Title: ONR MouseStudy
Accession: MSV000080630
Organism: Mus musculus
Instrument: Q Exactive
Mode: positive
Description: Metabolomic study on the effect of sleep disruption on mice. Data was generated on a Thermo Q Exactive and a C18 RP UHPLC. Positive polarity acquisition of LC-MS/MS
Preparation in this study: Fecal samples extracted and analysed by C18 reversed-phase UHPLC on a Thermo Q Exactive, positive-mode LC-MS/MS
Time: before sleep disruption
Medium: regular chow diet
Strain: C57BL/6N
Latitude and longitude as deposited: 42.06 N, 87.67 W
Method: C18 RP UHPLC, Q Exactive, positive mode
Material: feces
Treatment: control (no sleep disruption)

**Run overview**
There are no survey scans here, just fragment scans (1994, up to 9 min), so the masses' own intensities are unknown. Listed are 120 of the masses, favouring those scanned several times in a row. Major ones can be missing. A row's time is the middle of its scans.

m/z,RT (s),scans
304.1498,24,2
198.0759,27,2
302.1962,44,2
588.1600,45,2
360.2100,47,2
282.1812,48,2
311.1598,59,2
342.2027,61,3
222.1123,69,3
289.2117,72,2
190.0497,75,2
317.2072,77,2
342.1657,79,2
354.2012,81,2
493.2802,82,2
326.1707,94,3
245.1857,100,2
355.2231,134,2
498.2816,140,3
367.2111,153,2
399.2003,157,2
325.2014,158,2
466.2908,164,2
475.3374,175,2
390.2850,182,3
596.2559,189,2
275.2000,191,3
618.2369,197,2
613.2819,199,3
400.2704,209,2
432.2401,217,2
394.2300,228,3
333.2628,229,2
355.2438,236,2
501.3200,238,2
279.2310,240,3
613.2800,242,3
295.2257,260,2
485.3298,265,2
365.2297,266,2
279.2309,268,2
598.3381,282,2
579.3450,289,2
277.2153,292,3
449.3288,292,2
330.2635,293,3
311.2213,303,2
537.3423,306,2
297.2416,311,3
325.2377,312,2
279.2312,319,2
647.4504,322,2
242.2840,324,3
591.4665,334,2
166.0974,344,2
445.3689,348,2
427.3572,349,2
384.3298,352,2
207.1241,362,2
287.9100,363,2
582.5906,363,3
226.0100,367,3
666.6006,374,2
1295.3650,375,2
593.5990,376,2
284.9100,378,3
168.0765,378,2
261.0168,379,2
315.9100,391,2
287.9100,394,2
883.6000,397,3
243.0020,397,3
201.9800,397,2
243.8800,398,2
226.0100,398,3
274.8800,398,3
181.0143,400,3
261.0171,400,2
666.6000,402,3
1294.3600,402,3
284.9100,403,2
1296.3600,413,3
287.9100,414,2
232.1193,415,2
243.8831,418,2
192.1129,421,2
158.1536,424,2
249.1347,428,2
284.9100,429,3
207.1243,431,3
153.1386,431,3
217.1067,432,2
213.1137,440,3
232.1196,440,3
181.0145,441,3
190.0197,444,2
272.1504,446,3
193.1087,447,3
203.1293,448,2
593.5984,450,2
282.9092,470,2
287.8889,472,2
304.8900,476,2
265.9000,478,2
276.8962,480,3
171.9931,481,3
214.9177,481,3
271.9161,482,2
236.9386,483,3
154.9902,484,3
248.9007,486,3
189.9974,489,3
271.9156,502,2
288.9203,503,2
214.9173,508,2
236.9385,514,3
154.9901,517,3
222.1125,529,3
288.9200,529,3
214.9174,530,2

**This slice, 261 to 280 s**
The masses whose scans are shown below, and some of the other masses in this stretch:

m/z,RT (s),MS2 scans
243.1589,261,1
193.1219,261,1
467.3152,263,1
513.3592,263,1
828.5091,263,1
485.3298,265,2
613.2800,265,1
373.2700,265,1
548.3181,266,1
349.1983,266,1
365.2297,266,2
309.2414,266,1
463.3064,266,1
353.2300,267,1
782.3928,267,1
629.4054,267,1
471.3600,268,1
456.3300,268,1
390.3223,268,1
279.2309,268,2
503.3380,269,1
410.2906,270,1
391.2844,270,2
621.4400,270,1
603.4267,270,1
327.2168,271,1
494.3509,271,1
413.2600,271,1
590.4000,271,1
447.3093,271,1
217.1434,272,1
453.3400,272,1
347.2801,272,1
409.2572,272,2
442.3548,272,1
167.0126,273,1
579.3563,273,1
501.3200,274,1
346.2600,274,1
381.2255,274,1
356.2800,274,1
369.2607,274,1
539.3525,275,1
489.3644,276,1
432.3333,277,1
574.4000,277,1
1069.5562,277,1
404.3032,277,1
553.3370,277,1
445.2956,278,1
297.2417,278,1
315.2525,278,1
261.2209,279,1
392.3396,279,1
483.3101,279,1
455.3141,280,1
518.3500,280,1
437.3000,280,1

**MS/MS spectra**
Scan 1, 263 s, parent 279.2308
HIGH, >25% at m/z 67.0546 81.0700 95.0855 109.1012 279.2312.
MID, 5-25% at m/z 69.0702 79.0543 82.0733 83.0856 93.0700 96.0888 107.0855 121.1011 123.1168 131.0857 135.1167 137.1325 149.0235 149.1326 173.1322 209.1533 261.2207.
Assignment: Ion formula C18H31O2+; adduct and structure open. Estimated probability 1.00. Likely class: Fatty Acyls.
Annotated peaks: 279.2312 precursor; 261.2207 C18H29O+; 209.1533 C13H21O2+; 149.1326 C11H17+; 137.1325 C10H17+; 135.1167 C10H15+; 131.0857 C10H11+; 123.1168 C9H15+; 109.1012 C8H13+; 107.0855 C8H11+; 95.0855 C7H11+; 93.0700 C7H9+; 83.0856 C6H11+; 81.0700 C6H9+; 79.0543 C6H7+; 69.0702 C5H9+; 67.0546 C5H7+

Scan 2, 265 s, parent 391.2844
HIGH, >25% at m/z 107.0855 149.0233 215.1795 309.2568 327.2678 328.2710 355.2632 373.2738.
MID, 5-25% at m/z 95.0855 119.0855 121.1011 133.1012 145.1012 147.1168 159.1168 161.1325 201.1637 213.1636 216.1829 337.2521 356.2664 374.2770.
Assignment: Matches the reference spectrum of 12-Ketolithocholic acid. Formula C24H38O4, ion [M+H]+, structure CC(CCC(=O)O)C1CCC2C3CCC4CC(O)CCC4(C)C3CC(=O)C12C. (Lipids and lipid-like molecules > Steroids and steroid derivatives).
Annotated peaks: 373.2738 C24H37O3+; 355.2632 C24H35O2+; 337.2521 C24H33O+; 327.2678 C23H35O+; 309.2568 C23H33+; 215.1795 C16H23+; 213.1636 C16H21+; 201.1637 C15H21+; 161.1325 C12H17+; 159.1168 C12H15+; 147.1168 C11H15+; 145.1012 C11H13+; 119.0855 C9H11+; 107.0855 C8H11+; 95.0855 C7H11+

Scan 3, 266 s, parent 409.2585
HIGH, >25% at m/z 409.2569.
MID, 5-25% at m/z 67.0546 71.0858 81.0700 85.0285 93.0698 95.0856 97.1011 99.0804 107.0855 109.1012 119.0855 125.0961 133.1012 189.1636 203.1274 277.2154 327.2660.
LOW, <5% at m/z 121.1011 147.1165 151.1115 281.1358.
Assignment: Tentative composition C23H37O6+. Estimated probability 0.80.
Annotated peaks: 409.2569 precursor; 277.2154 C18H29O2+; 203.1274 C10H19O4+; 189.1636 C14H21+; 151.1115 C10H15O+; 147.1165 C11H15+; 125.0961 C8H13O+; 119.0855 C9H11+; 109.1012 C8H13+; 107.0855 C8H11+; 99.0804 C6H11O+; 97.1011 C7H13+; 95.0856 C7H11+; 93.0698 C7H9+; 85.0285 C4H5O2+; 81.0700 C6H9+; 71.0858 C5H11+; 67.0546 C5H7+

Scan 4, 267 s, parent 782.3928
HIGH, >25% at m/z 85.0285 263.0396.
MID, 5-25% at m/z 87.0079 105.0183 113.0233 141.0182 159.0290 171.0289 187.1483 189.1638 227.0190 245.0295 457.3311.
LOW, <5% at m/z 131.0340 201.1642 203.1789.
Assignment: Likely formula C39H56O15 ([M+NH4]+, ion C39H60NO15+). Estimated probability 0.92.
Annotated peaks: 457.3311 C29H45O4+; 263.0396 C9H11O9+; 245.0295 C9H9O8+; 227.0190 C9H7O7+; 203.1789 C15H23+; 201.1642 C15H21+; 189.1638 C14H21+; 187.1483 C14H19+; 171.0289 C7H7O5+; 159.0290 C6H7O5+; 141.0182 C6H5O4+; 131.0340 C5H7O4+; 113.0233 C5H5O3+; 105.0183 C3H5O4+; 87.0079 C3H3O3+; 85.0285 C4H5O2+

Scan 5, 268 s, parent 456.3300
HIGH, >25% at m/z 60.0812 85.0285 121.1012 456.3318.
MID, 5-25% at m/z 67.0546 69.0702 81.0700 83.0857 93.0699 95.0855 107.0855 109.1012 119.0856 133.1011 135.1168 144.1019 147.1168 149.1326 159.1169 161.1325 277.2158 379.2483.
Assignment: Fragments are those of a acylcarnitine. Mass fits CAR 18:2;O2, C25H45NO6, as [M+H]+.
Annotated peaks: 456.3318 precursor; 379.2483 C22H35O5+; 277.2158 C18H29O2+; 161.1325 C12H17+; 159.1169 C12H15+; 149.1326 C11H17+; 147.1168 C11H15+; 144.1019 C7H14NO2+; 135.1168 C10H15+; 119.0856 C9H11+; 109.1012 C8H13+; 107.0855 C8H11+; 95.0855 C7H11+; 93.0699 C7H9+; 85.0285 C4H5O2+; 83.0857 C6H11+; 81.0700 C6H9+; 69.0702 C5H9+; 67.0546 C5H7+; 60.0812 C3H10N+

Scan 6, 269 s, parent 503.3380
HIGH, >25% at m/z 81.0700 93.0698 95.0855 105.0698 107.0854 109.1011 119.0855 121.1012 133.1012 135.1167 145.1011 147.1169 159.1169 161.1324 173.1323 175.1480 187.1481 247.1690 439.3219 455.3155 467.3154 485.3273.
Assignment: Level 3: C30H46O6 | [M+H]+ | ilexgeninA or isomer | CC1CCC2(C(=O)O)CCC3(C)C(=CCC4C5(C)CCC(O)C(C)(C(=O)O)C5CCC43C)C2C1(C)O. Belongs to Lipids and lipid-like molecules > Prenol lipids.
Annotated peaks: 485.3273 C30H45O5+; 467.3154 C30H43O4+; 439.3219 C29H43O3+; 247.1690 C16H23O2+; 187.1481 C14H19+; 175.1480 C13H19+; 173.1323 C13H17+; 161.1324 C12H17+; 159.1169 C12H15+; 147.1169 C11H15+; 145.1011 C11H13+; 135.1167 C10H15+; 119.0855 C9H11+; 109.1011 C8H13+; 107.0854 C8H11+; 105.0698 C8H9+; 95.0855 C7H11+; 93.0698 C7H9+; 81.0700 C6H9+

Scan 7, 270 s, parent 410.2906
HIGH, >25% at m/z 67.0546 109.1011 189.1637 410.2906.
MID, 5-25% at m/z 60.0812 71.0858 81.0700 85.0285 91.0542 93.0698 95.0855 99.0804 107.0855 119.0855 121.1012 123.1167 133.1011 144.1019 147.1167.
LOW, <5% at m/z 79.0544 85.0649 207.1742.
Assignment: Lipid: CAR 16:3;O (C23H39NO5, [M+H]+).
Annotated peaks: 410.2906 precursor; 207.1742 C14H23O+; 189.1637 C14H21+; 147.1167 C11H15+; 144.1019 C7H14NO2+; 123.1167 C9H15+; 119.0855 C9H11+; 109.1011 C8H13+; 107.0855 C8H11+; 99.0804 C6H11O+; 95.0855 C7H11+; 93.0698 C7H9+; 91.0542 C7H7+; 85.0649 C5H9O+; 85.0285 C4H5O2+; 81.0700 C6H9+; 79.0544 C6H7+; 71.0858 C5H11+; 67.0546 C5H7+; 60.0812 C3H10N+

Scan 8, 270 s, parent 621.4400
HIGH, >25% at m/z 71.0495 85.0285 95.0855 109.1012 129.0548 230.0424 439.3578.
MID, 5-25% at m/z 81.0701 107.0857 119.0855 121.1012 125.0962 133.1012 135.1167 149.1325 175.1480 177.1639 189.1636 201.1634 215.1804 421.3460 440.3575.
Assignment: Likely formula C36H60O8 ([M+H]+, ion C36H61O8+). Estimated probability 0.96. Likely class: Prenol lipids.
Annotated peaks: 439.3578 C30H47O2+; 230.0424 C9H10O7+•; 215.1804 C16H23+; 201.1634 C15H21+; 189.1636 C14H21+; 177.1639 C13H21+; 175.1480 C13H19+; 149.1325 C11H17+; 135.1167 C10H15+; 129.0548 C6H9O3+; 125.0962 C8H13O+; 119.0855 C9H11+; 109.1012 C8H13+; 107.0857 C8H11+; 95.0855 C7H11+; 85.0285 C4H5O2+; 81.0701 C6H9+; 71.0495 C4H7O+

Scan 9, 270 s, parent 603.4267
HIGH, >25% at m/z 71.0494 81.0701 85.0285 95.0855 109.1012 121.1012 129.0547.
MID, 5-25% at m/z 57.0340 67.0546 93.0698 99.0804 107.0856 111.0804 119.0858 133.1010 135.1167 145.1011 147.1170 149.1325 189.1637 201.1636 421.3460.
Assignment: Elutes with scan 8, and the two masses fit one molecule, C36H60O8, as [M+H]+ there and [M+H-H2O]+ here. That would make the ion C36H59O7+.
Annotated peaks: 421.3460 C30H45O+; 201.1636 C15H21+; 189.1637 C14H21+; 149.1325 C11H17+; 147.1170 C11H15+; 145.1011 C11H13+; 135.1167 C10H15+; 129.0547 C6H9O3+; 119.0858 C9H11+; 111.0804 C7H11O+; 109.1012 C8H13+; 107.0856 C8H11+; 99.0804 C6H11O+; 95.0855 C7H11+; 93.0698 C7H9+; 85.0285 C4H5O2+; 81.0701 C6H9+; 71.0494 C4H7O+; 67.0546 C5H7+; 57.0340 C3H5O+

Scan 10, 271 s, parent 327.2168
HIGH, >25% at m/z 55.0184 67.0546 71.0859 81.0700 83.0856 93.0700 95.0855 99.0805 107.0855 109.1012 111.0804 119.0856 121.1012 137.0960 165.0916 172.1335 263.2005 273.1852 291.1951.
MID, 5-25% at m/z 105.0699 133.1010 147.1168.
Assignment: Likely formula C18H30O5 ([M+H]+, ion C18H31O5+). This ion alone may not settle the call. Estimated probability 0.73.
Annotated peaks: 291.1951 C18H27O3+; 273.1852 C18H25O2+; 263.2005 C17H27O2+; 165.0916 C10H13O2+; 147.1168 C11H15+; 137.0960 C9H13O+; 119.0856 C9H11+; 111.0804 C7H11O+; 109.1012 C8H13+; 107.0855 C8H11+; 105.0699 C8H9+; 99.0805 C6H11O+; 95.0855 C7H11+; 93.0700 C7H9+; 83.0856 C6H11+; 81.0700 C6H9+; 71.0859 C5H11+; 67.0546 C5H7+; 55.0184 C3H3O+

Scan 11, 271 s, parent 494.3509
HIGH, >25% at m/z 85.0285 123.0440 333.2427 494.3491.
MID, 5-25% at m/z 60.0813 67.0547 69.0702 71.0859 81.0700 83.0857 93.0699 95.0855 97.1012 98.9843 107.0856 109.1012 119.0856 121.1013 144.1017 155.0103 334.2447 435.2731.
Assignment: Likely formula C28H47NO6 ([M+H]+, ion C28H48NO6+). Estimated probability 0.91. Likely class: Fatty Acyls.
Possible structures for C28H47NO6 [M+H]+ (probability): C[N+](C)(C)CC(CC(=O)[O-])OC(=O)CCCCCCCCCCCCCCc1cc(O)cc(O)c1 (in silico) 0.21; other 0.79
Annotated peaks: 494.3491 precursor; 435.2731 C25H39O6+; 333.2427 C21H33O3+; 144.1017 C7H14NO2+; 123.0440 C7H7O2+; 119.0856 C9H11+; 109.1012 C8H13+; 107.0856 C8H11+; 97.1012 C7H13+; 95.0855 C7H11+; 93.0699 C7H9+; 85.0285 C4H5O2+; 83.0857 C6H11+; 81.0700 C6H9+; 71.0859 C5H11+; 69.0702 C5H9+; 67.0547 C5H7+; 60.0813 C3H10N+

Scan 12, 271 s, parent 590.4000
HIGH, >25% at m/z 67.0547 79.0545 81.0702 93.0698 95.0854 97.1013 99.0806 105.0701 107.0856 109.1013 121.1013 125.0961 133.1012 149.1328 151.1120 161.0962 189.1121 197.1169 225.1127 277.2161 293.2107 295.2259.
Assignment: Fragments with one fitting formula: 149.1328 C11H17+, 109.1013 C8H13+, 107.0856 C8H11+, 105.0701 C8H9+, 97.1013 C7H13+, 95.0854 C7H11+, 93.0698 C7H9+, 81.0702 C6H9+, 79.0545 C6H7+, 67.0547 C5H7+. Formula candidates: C29H56N3O9+ 0.09. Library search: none.

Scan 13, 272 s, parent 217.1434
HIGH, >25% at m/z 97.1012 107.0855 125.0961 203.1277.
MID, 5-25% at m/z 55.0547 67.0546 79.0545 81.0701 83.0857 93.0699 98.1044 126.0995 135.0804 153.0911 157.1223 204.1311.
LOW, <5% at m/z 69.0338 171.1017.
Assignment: Likely Dimethyl azelate, COC(=O)CCCCCCCC(=O)OC (C11H20O4, [M+H]+). Estimated probability 0.70. Likely class: Fatty Acyls.
Possible structures for C11H20O4 [M+H]+ (probability): Dimethyl azelate, COC(=O)CCCCCCCC(=O)OC 0.70; 10-Methoxy-10-oxodecanoic acid, COC(=O)CCCCCCCCC(=O)O 0.04; other 0.26
Annotated peaks: 203.1277 C10H19O4+; 171.1017 C9H15O3+; 157.1223 C9H17O2+; 153.0911 C9H13O2+; 135.0804 C9H11O+; 125.0961 C8H13O+; 107.0855 C8H11+; 97.1012 C7H13+; 93.0699 C7H9+; 83.0857 C6H11+; 81.0701 C6H9+; 79.0545 C6H7+; 69.0338 C4H5O+; 67.0546 C5H7+; 55.0547 C4H7+

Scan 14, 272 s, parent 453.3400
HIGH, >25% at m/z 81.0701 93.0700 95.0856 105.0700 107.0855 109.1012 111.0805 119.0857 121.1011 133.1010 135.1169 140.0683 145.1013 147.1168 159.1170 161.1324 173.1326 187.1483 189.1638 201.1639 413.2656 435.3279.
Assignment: Ion formula C30H45O3+; adduct and structure open. Estimated probability 1.00.
Annotated peaks: 435.3279 C30H43O2+; 201.1639 C15H21+; 189.1638 C14H21+; 187.1483 C14H19+; 173.1326 C13H17+; 161.1324 C12H17+; 159.1170 C12H15+; 147.1168 C11H15+; 145.1013 C11H13+; 135.1169 C10H15+; 119.0857 C9H11+; 111.0805 C7H11O+; 109.1012 C8H13+; 107.0855 C8H11+; 105.0700 C8H9+; 95.0856 C7H11+; 93.0700 C7H9+; 81.0701 C6H9+

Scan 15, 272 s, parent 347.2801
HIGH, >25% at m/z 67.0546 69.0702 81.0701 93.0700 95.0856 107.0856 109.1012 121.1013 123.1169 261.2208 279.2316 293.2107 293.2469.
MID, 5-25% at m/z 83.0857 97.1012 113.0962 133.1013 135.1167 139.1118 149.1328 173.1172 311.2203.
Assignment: Likely formula C19H38O5 ([M+H]+, ion C19H39O5+). Estimated probability 0.97. Likely class: Fatty Acyls.
Annotated peaks: 293.2469 C19H33O2+; 279.2316 C18H31O2+; 261.2208 C18H29O+; 173.1172 C9H17O3+; 149.1328 C11H17+; 139.1118 C9H15O+; 135.1167 C10H15+; 123.1169 C9H15+; 113.0962 C7H13O+; 109.1012 C8H13+; 107.0856 C8H11+; 97.1012 C7H13+; 95.0856 C7H11+; 93.0700 C7H9+; 83.0857 C6H11+; 81.0701 C6H9+; 69.0702 C5H9+; 67.0546 C5H7+

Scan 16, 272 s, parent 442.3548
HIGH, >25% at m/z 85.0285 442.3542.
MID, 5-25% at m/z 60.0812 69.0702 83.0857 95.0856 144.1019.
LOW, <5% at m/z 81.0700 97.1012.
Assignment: CAR 18:1;O, C25H47NO5, [M+H]+; acylcarnitine by its class-specific fragments.
Annotated peaks: 442.3542 precursor; 144.1019 C7H14NO2+; 97.1012 C7H13+; 95.0856 C7H11+; 85.0285 C4H5O2+; 83.0857 C6H11+; 81.0700 C6H9+; 69.0702 C5H9+; 60.0812 C3H10N+

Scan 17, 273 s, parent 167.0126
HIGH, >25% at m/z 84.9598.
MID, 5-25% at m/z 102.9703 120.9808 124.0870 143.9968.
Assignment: Likely calcium adduct ion: CaC5H7N2O2+. Estimated probability 0.89.

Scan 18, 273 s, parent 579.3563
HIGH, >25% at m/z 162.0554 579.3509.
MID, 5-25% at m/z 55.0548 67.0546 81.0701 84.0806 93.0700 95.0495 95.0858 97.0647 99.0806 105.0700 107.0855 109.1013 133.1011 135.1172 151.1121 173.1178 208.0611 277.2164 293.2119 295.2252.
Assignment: Fragments with one fitting formula: 135.1172 C10H15+, 109.1013 C8H13+, 107.0855 C8H11+, 105.0700 C8H9+, 95.0858 C7H11+, 93.0700 C7H9+, 84.0806 C5H10N+, 81.0701 C6H9+, 67.0546 C5H7+, 55.0548 C4H7+. Often a marker: 84.0806 (lysine or pipecolate immonium); isomers are possible. No confident formula. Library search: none.

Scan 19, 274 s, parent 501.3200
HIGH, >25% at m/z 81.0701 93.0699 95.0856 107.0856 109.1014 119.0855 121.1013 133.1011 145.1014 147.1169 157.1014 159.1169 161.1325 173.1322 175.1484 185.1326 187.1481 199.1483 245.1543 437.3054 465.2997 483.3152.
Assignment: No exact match. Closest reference: 9-acetyl-17-hydroxy-10,14-dimethyl-20-oxahexacyclo[11.9.0.0<2,10>.0<4,9>.0<14, 19>.0<19,21>]docosane, CC(=O)C12CCCCC1CC1C3CC4OC45CC(O)CCC5(C)C3CCC12C ([M+H-H2O]+ 369.2788), shifted by +132.0423 (+C5H8O4). That gives C30H45O6+. The scaffold is a hypothesis.
Annotated peaks: 465.2997 C30H41O4+; 199.1483 C15H19+; 187.1481 C14H19+; 185.1326 C14H17+; 175.1484 C13H19+; 173.1322 C13H17+; 161.1325 C12H17+; 159.1169 C12H15+; 157.1014 C12H13+; 147.1169 C11H15+; 145.1014 C11H13+; 119.0855 C9H11+; 109.1014 C8H13+; 107.0856 C8H11+; 95.0856 C7H11+; 93.0699 C7H9+; 81.0701 C6H9+

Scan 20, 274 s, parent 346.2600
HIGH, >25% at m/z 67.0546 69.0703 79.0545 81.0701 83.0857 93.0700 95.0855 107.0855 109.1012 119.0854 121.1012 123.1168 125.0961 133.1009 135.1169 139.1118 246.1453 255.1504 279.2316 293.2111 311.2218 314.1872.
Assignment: Likely formula C18H32O5 ([M+NH4]+, ion C18H36NO5+). Estimated probability 0.94.
Annotated peaks: 311.2218 C18H31O4+; 293.2111 C18H29O3+; 139.1118 C9H15O+; 135.1169 C10H15+; 125.0961 C8H13O+; 123.1168 C9H15+; 119.0854 C9H11+; 109.1012 C8H13+; 107.0855 C8H11+; 95.0855 C7H11+; 93.0700 C7H9+; 83.0857 C6H11+; 81.0701 C6H9+; 79.0545 C6H7+; 69.0703 C5H9+; 67.0546 C5H7+

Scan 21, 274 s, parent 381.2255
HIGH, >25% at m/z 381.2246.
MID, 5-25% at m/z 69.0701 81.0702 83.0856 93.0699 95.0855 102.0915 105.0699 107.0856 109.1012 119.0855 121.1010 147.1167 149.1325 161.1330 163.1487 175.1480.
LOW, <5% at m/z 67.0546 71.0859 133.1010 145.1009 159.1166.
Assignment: Fragments with one fitting formula: 163.1487 C12H19+, 161.1330 C12H17+, 159.1166 C12H15+, 149.1325 C11H17+, 147.1167 C11H15+, 145.1009 C11H13+, 119.0855 C9H11+, 109.1012 C8H13+, 107.0856 C8H11+, 105.0699 C8H9+, 95.0855 C7H11+, 93.0699 C7H9+, 83.0856 C6H11+, 81.0702 C6H9+, 71.0859 C5H11+, 69.0701 C5H9+, 67.0546 C5H7+. No confident formula. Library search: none.

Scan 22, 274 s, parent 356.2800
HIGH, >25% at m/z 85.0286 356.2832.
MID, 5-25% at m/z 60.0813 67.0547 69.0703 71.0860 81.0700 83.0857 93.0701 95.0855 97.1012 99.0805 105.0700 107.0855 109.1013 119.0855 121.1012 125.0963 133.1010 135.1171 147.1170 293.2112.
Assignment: CAR 13:1, C20H37NO4, [M+H]+; acylcarnitine by its class-specific fragments.
Annotated peaks: 356.2832 precursor; 293.2112 C18H29O3+; 147.1170 C11H15+; 135.1171 C10H15+; 125.0963 C8H13O+; 119.0855 C9H11+; 109.1013 C8H13+; 107.0855 C8H11+; 105.0700 C8H9+; 99.0805 C6H11O+; 97.1012 C7H13+; 95.0855 C7H11+; 93.0701 C7H9+; 85.0286 C4H5O2+; 83.0857 C6H11+; 81.0700 C6H9+; 71.0860 C5H11+; 69.0703 C5H9+; 67.0547 C5H7+; 60.0813 C3H10N+

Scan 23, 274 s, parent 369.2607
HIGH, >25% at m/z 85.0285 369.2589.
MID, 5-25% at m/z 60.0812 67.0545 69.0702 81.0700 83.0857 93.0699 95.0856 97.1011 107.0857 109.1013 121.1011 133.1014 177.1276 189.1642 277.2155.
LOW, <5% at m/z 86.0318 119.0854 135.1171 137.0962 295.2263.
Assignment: Comes out with scan 15, and the two masses fit one molecule, C19H38O5, as [M+H]+ there and [M+Na]+ here. So this ion is probably C19H38NaO5+.
Annotated peaks: 369.2589 precursor; 189.1642 C14H21+; 177.1276 C12H17O+; 137.0962 C9H13O+; 135.1171 C10H15+; 119.0854 C9H11+; 109.1013 C8H13+; 107.0857 C8H11+; 97.1011 C7H13+; 95.0856 C7H11+; 93.0699 C7H9+; 85.0285 C4H5O2+; 83.0857 C6H11+; 81.0700 C6H9+; 69.0702 C5H9+; 67.0545 C5H7+

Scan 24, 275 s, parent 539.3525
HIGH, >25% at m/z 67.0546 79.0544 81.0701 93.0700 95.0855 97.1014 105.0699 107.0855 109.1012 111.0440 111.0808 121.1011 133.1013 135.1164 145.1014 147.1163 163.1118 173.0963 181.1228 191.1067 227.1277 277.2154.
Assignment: Fragments with one fitting formula: 147.1163 C11H15+, 145.1014 C11H13+, 135.1164 C10H15+, 109.1012 C8H13+, 107.0855 C8H11+, 105.0699 C8H9+, 97.1014 C7H13+, 95.0855 C7H11+, 93.0700 C7H9+, 81.0701 C6H9+, 79.0544 C6H7+, 67.0546 C5H7+. Formula candidates: C37H47O3+ 0.34; C25H51N2O10+ 0.14. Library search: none.

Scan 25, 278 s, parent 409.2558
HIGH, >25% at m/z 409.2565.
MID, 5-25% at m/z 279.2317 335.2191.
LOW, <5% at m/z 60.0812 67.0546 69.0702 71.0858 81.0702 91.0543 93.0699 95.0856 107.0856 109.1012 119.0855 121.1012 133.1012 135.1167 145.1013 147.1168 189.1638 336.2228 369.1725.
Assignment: Likely formula C21H38O6 ([M+Na]+, ion C21H38NaO6+). This ion alone may not settle the call. Estimated probability 0.76.
Annotated peaks: 409.2565 precursor; 335.2191 C18H32NaO4+; 279.2317 C18H31O2+; 189.1638 C14H21+; 147.1168 C11H15+; 145.1013 C11H13+; 135.1167 C10H15+; 119.0855 C9H11+; 109.1012 C8H13+; 107.0856 C8H11+; 95.0856 C7H11+; 93.0699 C7H9+; 91.0543 C7H7+; 81.0702 C6H9+; 71.0858 C5H11+; 69.0702 C5H9+; 67.0546 C5H7+

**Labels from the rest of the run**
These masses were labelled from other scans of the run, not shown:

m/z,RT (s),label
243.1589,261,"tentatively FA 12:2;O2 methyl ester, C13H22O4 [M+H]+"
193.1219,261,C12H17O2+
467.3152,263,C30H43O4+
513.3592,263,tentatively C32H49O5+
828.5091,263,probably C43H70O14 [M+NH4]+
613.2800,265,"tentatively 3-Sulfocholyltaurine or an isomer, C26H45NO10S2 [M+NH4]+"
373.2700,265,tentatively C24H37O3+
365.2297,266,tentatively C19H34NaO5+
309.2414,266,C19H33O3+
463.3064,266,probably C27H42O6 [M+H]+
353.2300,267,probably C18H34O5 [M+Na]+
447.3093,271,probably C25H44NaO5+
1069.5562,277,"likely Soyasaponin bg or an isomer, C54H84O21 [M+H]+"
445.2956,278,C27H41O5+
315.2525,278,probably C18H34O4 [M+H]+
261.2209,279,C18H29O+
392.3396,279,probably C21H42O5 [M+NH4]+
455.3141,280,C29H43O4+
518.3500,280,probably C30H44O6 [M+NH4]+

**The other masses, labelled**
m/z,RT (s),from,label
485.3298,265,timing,probably [M+H-H2O]+ of the molecule that gives 503.3380 (tentatively ilexgeninA or an isomer)
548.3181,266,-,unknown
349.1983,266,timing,probably [M+Na]+ of the molecule that gives 327.2168 (C18H30O5)
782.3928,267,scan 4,probably C39H56O15 [M+NH4]+
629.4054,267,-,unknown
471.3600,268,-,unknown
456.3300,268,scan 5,"CAR 18:2;O2, C25H45NO6 [M+H]+"
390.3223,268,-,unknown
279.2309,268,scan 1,C18H31O2+
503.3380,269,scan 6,"tentatively ilexgeninA or an isomer, C30H46O6 [M+H]+"
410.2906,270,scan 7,"CAR 16:3;O, C23H39NO5 [M+H]+"
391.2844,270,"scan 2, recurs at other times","putatively 12-Ketolithocholic acid, C24H38O4 [M+H]+ (perhaps background, or a peak's tail)"
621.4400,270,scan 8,probably C36H60O8 [M+H]+
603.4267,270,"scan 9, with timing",probably [M+H-H2O]+ of the molecule that gives 621.4400 (C36H60O8)
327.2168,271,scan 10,probably C18H30O5 [M+H]+
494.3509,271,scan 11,probably C28H47NO6 [M+H]+
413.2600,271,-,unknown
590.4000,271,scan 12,unknown
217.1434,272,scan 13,"likely Dimethyl azelate, C11H20O4 [M+H]+"
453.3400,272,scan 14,C30H45O3+
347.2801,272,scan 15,probably C19H38O5 [M+H]+
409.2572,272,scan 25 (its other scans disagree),probably C21H38O6 [M+Na]+
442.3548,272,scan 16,"CAR 18:1;O, C25H47NO5 [M+H]+"
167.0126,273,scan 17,probably a calcium adduct ion
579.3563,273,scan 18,unknown
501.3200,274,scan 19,C30H45O6+
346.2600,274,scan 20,probably C18H32O5 [M+NH4]+
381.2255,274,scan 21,unknown
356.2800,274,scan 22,"CAR 13:1, C20H37NO4 [M+H]+"
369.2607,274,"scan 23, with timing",probably [M+Na]+ of the molecule that gives 347.2801 (C19H38O5)
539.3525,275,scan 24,unknown
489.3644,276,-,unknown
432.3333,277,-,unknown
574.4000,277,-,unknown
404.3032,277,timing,probably [M+NH4]+ of the molecule that gives 409.2572 (C21H38O6)
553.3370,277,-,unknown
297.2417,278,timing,probably [M+H-H2O]+ of the molecule that gives 315.2525 (C18H34O4)
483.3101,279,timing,probably [M+H-H2O]+ of the molecule that gives 518.3500 (C30H44O6)
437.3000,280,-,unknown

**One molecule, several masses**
- At 269 s, 2 masses probably come from one molecule, tentatively ilexgeninA or an isomer (C30H46O6): 503.3380 [M+H]+ and 485.3298 [M+H-H2O]+.
- At 270 s, 2 masses probably come from one molecule, C36H60O8: 621.4400 [M+H]+ and 603.4267 [M+H-H2O]+.
- At 271 s, 2 masses probably come from one molecule, C18H30O5: 327.2168 [M+H]+ and 349.1983 [M+Na]+.
- At 272 s, 2 masses probably come from one molecule, C19H38O5: 347.2801 [M+H]+ and 369.2607 [M+Na]+.
- At 272 s, 2 masses probably come from one molecule, C21H38O6: 409.2572 [M+Na]+ and 404.3032 [M+NH4]+.
- At 278 s, 2 masses probably come from one molecule, C18H34O4: 315.2525 [M+H]+ and 297.2417 [M+H-H2O]+.
- At 280 s, 2 masses probably come from one molecule, C30H44O6: 518.3500 [M+NH4]+ and 483.3101 [M+H-H2O]+.